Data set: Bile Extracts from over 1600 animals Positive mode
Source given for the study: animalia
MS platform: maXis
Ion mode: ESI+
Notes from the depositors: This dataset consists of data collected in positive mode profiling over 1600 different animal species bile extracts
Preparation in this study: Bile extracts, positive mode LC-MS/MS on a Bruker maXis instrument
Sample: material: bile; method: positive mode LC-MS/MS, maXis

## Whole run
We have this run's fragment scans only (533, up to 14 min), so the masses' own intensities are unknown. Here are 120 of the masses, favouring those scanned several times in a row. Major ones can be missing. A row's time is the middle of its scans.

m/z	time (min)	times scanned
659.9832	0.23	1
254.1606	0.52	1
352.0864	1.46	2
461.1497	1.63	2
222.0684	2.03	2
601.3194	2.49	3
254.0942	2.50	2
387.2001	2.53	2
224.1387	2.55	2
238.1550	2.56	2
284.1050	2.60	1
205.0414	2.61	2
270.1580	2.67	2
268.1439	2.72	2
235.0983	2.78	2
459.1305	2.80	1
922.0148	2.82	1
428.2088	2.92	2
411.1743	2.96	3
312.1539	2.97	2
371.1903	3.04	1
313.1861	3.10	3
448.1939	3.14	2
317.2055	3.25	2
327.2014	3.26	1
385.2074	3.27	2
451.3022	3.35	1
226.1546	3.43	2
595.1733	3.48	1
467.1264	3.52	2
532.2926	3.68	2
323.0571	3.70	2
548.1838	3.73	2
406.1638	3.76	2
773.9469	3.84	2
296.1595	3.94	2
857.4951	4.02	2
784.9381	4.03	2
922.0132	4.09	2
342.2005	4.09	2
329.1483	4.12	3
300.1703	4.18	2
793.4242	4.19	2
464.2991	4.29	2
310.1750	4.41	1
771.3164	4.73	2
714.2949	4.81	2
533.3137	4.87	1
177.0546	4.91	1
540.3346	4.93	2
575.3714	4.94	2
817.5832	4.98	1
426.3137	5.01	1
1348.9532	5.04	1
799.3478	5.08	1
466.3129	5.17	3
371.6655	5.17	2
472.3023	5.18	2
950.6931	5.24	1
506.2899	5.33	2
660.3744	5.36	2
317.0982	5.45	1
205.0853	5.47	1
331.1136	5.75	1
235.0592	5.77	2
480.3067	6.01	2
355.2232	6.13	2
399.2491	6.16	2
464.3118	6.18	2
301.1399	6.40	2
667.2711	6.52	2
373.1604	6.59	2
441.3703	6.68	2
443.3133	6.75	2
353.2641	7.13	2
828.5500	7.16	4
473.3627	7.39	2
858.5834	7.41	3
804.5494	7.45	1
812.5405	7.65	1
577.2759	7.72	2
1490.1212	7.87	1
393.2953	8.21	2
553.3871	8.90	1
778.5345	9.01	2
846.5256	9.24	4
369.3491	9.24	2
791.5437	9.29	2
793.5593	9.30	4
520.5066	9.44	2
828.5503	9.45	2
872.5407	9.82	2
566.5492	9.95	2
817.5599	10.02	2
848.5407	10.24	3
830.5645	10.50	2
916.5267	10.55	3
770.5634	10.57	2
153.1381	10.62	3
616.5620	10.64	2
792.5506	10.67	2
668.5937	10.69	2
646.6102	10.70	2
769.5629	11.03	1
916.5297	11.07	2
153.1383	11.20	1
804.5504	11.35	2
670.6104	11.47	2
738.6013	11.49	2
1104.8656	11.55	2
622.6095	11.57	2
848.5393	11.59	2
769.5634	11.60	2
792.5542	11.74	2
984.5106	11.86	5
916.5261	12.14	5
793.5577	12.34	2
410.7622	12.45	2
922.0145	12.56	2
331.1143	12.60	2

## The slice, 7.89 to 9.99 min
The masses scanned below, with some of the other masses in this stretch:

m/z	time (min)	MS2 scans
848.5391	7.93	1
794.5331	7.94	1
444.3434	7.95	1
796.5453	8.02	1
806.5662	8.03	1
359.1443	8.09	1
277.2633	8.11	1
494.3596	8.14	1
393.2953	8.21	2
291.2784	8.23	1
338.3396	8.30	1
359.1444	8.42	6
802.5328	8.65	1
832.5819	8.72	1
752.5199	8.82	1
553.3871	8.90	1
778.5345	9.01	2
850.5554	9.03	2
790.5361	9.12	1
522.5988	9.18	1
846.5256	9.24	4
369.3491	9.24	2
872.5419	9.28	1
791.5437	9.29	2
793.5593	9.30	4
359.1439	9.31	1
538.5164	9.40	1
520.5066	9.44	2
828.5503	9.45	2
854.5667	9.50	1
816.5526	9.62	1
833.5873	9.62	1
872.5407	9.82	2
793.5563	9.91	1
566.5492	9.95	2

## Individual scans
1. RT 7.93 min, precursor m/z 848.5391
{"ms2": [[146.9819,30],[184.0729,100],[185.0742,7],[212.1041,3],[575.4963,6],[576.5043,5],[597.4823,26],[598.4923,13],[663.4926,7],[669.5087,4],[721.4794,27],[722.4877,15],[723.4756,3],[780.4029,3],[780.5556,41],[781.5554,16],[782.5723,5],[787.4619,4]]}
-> Ion formula probably C45H80NNaO10P+. This ion alone may not settle the call.
Assigned peaks:
- 146.9819: C2H5NaO4P+
- 575.4963: C35H68NaO4+
- 781.5554: C44H80NO8P+•

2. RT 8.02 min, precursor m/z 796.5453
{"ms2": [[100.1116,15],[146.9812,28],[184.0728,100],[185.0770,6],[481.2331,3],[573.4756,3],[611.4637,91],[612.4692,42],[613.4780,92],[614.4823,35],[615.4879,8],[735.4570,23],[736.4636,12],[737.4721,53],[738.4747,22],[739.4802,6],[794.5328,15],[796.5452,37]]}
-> Ion formula probably C44H79NO9P+. A better scan would help confirm this.
Assigned peaks:
- 100.1116: C6H14N+
- 184.0728: C5H15NO4P+
- 736.4636: C41H69O9P+•
- 737.4721: C41H70O9P+
- 796.5452: precursor

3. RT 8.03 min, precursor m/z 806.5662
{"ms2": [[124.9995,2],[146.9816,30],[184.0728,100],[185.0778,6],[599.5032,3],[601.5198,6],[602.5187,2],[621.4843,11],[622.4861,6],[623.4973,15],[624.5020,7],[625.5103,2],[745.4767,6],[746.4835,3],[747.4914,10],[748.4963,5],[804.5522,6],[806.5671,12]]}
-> Ion C46H81NO8P+, likely [M+H]+ of C46H80NO8P; structure open. Likely class: Glycerophospholipids.
Assigned peaks:
- 184.0728: C5H15NO4P+
- 747.4914: C43H72O8P+
- 806.5671: precursor

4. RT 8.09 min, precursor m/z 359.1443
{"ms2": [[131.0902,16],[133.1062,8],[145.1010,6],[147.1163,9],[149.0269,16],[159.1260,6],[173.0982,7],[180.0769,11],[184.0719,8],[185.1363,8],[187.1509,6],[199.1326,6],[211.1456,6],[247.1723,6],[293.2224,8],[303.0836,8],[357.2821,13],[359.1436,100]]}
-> The ion at 180.0769 would be the monomer if this is a proton-bound dimer. Low-mass fragments fit 147.1163 C11H15+, 145.1010 C11H13+. No confident formula. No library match.

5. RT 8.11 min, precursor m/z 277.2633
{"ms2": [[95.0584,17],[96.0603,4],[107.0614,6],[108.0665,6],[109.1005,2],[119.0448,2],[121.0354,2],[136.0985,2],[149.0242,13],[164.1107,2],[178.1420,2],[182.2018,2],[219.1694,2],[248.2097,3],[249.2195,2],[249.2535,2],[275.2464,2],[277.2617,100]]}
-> Ion formula probably C18H33N2+. A better scan would help confirm this.

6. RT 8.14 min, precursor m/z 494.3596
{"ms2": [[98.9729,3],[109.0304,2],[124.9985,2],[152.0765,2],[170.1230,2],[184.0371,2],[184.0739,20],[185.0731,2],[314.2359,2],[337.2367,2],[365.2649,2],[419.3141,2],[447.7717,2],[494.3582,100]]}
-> Ion formula probably C25H53NO6P+.

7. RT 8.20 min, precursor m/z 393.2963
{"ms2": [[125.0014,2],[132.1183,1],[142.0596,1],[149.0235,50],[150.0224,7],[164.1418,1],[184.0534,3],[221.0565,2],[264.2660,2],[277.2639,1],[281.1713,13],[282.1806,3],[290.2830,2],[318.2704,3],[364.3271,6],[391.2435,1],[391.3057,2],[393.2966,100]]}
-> Ion C22H42NaO4+, likely [M+Na]+ of C22H42O4; structure open.

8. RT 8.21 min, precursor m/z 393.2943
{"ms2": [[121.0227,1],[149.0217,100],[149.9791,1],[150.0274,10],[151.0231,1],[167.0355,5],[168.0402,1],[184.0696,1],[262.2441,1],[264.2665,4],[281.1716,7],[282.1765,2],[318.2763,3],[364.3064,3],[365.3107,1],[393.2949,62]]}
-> Ion C22H42NaO4+, likely [M+Na]+ of C22H42O4; structure open.

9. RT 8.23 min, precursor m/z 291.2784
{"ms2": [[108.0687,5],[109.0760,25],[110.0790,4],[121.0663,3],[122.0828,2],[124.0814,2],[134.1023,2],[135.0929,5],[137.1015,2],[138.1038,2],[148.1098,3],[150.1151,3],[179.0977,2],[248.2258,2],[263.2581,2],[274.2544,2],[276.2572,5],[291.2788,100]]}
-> Ion formula probably C19H35N2+.
Assigned peaks:
- 108.0687: C6H8N2+•
- 109.0760: C6H9N2+
- 122.0828: C7H10N2+•
- 150.1151: C9H14N2+•
- 291.2788: precursor

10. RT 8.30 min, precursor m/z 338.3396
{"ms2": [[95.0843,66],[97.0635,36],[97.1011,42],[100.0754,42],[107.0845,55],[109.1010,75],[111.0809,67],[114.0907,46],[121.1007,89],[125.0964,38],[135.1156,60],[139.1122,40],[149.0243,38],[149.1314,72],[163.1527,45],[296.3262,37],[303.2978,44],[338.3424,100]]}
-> Ion C22H44NO+, likely [M+H]+ of C22H43NO; structure open. Likely class: Fatty Acyls.
Assigned peaks:
- 95.0843: C7H11+
- 97.0635: C6H9O+
- 97.1011: C7H13+
- 100.0754: C5H10NO+
- 107.0845: C8H11+
- 109.1010: C8H13+
- 111.0809: C7H11O+
- 114.0907: C6H12NO+
- 121.1007: C9H13+
- 125.0964: C8H13O+
- 135.1156: C10H15+
- 149.1314: C11H17+
- 338.3424: precursor

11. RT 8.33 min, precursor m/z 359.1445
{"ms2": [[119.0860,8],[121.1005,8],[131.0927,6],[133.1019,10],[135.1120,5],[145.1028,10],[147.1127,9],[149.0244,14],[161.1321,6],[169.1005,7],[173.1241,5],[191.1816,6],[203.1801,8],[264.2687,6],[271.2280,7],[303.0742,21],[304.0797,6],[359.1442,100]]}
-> Low-mass fragments fit 169.1005 C13H13+, 161.1321 C12H17+, 135.1120 C5H15N2O2+, 121.1005 C9H13+, 119.0860 C9H11+. No confident formula. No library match.

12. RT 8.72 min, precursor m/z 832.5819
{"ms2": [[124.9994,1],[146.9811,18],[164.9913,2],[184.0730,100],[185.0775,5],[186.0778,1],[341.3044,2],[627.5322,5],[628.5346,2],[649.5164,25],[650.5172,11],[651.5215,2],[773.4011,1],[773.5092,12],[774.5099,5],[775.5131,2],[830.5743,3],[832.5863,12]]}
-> Ion formula probably C46H84NNaO8P+. Likely class: Glycerophospholipids.
Assigned peaks:
- 146.9811: C2H5NaO4P+
- 773.5092: C43H75NaO8P+
- 832.5863: precursor

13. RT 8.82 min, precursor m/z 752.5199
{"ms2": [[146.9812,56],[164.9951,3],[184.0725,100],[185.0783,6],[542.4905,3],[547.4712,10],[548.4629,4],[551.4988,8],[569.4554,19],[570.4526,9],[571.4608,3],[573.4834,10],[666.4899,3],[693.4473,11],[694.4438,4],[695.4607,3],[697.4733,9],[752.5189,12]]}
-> Ion formula probably C42H75NO8P+.
Assigned peaks:
- 184.0725: C5H15NO4P+
- 547.4712: C35H63O4+
- 548.4629: C34H62NO4+
- 551.4988: C35H67O4+
- 569.4554: C37H61O4+
- 573.4834: C37H65O4+
- 693.4473: C39H66O8P+
- 694.4438: C38H65NO8P+
- 697.4733: C39H70O8P+

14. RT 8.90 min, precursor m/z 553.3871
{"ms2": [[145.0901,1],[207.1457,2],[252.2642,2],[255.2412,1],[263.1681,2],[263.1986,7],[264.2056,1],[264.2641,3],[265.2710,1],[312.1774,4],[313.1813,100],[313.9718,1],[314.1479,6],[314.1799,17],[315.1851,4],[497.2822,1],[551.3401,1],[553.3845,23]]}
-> Ion formula probably C30H58NaO5S+.
Ranked candidates for C30H58O5S [M+Na]+:
- 0.37 Didodecyl 3,3'-sulphinylbispropionate, CCCCCCCCCCCCOC(=O)CC[S+]([O-])CCC(=O)OCCCCCCCCCCCC
- 0.63 something else
Assigned peaks:
- 263.1986: C17H27O2+
- 553.3845: precursor

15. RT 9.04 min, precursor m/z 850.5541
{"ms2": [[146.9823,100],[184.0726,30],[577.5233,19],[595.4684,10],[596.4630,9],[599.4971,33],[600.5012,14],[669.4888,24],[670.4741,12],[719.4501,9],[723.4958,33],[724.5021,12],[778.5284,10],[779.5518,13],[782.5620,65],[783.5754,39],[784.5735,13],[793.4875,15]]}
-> Ion formula probably C45H82NNaO10P+. This ion alone may not settle the call.
Assigned peaks:
- 599.4971: C37H68NaO4+
- 778.5284: C42H78NNaO8P+
- 793.4875: C41H73NNaO10P+•

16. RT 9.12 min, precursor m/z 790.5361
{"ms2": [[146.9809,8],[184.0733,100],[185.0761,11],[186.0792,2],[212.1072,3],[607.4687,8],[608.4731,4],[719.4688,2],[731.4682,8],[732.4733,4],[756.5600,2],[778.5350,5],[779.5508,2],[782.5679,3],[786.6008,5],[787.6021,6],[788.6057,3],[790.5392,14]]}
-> Ion formula probably C43H78NNaO8P+. Likely class: Glycerophospholipids. A better scan would help confirm this.
Assigned peaks:
- 146.9809: C2H5NaO4P+
- 790.5392: precursor

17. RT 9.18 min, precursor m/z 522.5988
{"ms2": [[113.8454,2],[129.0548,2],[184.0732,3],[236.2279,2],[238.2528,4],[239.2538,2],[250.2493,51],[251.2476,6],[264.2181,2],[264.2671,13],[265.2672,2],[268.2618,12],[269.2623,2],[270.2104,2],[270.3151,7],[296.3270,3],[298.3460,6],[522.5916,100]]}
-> Ion formula probably C36H76N+. A better scan would help confirm this.

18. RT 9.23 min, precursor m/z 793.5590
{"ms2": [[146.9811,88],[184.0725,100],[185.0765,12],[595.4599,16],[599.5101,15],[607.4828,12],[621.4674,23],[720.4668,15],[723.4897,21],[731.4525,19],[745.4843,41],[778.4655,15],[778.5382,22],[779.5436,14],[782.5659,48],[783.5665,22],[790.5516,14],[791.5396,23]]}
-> Ion formula probably C45H79NO8P+. The selected precursor is its M+1 isotope peak.

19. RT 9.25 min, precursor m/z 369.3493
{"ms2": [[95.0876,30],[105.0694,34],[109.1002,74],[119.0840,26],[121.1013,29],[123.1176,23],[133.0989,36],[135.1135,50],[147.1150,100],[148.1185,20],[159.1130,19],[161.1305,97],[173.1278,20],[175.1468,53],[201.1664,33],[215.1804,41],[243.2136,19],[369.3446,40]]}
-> The ion is C27H45+. A better scan would help confirm this. Much of the strong signal is not assigned to this ion.

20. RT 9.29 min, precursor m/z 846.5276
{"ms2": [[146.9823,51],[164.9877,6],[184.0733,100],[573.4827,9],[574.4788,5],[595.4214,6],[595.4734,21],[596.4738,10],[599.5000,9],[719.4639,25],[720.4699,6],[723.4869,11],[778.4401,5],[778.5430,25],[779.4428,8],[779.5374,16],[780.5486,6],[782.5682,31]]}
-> Ion formula probably C45H78NNaO10P+. This ion alone may not settle the call.

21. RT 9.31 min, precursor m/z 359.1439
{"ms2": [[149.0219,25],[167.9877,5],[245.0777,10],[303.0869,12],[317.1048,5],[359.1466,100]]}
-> [M+Na]+ of C18H24O6; a weak lead is Butylphthalyl butylglycolate, CCCCOC(=O)COC(=O)c1ccccc1C(=O)OCCCC or something close to it.
Assigned peaks:
- 149.0219: C8H5O3+
- 245.0777: C12H14NaO4+
- 359.1466: precursor

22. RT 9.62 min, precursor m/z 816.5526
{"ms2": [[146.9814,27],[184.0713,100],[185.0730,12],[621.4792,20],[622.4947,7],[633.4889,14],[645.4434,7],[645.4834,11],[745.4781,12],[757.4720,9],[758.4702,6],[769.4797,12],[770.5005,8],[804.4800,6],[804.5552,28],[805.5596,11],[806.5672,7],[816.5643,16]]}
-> Ion formula probably C47H79NO8P+.
Assigned peaks:
- 645.4434: C35H66O8P+
- 745.4781: C43H70O8P+
- 758.4702: C43H69NO8P+

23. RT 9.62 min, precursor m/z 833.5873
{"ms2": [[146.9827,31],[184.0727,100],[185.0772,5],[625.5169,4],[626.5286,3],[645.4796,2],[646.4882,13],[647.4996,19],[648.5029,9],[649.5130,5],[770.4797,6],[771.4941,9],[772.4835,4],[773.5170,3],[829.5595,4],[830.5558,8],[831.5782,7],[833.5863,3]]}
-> Tentatively the lipid PC 40:7 (C48H82NO8P, [M+H]+). The selected precursor is its M+1 isotope peak.

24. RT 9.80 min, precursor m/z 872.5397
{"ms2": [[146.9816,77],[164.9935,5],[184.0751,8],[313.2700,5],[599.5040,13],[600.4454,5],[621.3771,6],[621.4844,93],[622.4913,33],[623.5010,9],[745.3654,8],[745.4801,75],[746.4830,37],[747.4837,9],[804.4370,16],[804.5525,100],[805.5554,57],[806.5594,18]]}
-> Ion formula probably C47H80NNaO10P+. This ion alone may not settle the call.
Assigned peaks:
- 146.9816: C2H5NaO4P+
- 184.0751: C12H10NO+
- 805.5554: C46H80NO8P+•

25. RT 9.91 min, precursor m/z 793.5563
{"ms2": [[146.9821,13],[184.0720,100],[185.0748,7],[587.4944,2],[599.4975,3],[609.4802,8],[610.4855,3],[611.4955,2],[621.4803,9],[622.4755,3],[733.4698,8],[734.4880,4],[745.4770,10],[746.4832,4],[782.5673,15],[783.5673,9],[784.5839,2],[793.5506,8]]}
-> Ion formula probably C45H79NO8P+.

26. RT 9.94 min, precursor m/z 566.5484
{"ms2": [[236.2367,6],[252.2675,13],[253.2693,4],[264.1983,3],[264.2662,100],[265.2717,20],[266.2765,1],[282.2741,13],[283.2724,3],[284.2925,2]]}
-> Tentatively the lipid Cer 36:1;O2 (C36H71NO3, [M+H]+).
Assigned peaks:
- 236.2367: C16H30N+
- 252.2675: C17H34N+
- 264.2662: C18H34N+

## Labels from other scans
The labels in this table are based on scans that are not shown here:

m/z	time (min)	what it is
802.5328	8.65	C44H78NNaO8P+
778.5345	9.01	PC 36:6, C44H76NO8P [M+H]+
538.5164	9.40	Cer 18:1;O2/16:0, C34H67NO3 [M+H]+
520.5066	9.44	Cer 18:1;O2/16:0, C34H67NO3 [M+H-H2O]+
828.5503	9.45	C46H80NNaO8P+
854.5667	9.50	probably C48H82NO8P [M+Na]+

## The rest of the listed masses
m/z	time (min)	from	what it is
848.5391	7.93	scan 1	tentatively C45H80NNaO10P+
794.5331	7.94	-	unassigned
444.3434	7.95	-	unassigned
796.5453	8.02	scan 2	tentatively C44H79NO9P+
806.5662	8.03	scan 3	probably C46H80NO8P [M+H]+
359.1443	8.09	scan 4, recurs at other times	unassigned (perhaps background, or a peak's tail)
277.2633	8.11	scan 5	tentatively C18H33N2+
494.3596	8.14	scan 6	tentatively C25H53NO6P+
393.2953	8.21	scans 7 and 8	probably C22H42O4 [M+Na]+
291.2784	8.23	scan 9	tentatively C19H35N2+
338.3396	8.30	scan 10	probably C22H43NO [M+H]+
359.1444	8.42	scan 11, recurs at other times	unassigned (perhaps background, or a peak's tail)
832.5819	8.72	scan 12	tentatively C46H84NNaO8P+
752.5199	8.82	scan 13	tentatively C42H75NO8P+
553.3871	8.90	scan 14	tentatively C30H58NaO5S+
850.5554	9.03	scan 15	tentatively C45H82NNaO10P+
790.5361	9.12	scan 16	tentatively C43H78NNaO8P+
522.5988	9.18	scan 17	tentatively C36H76N+
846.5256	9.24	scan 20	tentatively C45H78NNaO10P+
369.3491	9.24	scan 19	probably C27H45+ (the spectrum may be mixed)
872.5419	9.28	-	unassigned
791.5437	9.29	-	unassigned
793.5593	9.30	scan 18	perhaps an isotope peak of C45H79NO8P+
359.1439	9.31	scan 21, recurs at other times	tentatively Butylphthalyl butylglycolate or an isomer, C18H24O6 [M+Na]+, usually a lab contaminant (perhaps background, or a peak's tail)
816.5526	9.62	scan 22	tentatively C47H79NO8P+
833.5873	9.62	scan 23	perhaps an isotope peak of C48H83NO8P+
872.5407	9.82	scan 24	tentatively C47H80NNaO10P+
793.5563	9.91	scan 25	perhaps an isotope peak of C45H79NO8P+
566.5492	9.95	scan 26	tentatively Cer 36:1;O2, C36H71NO3 [M+H]+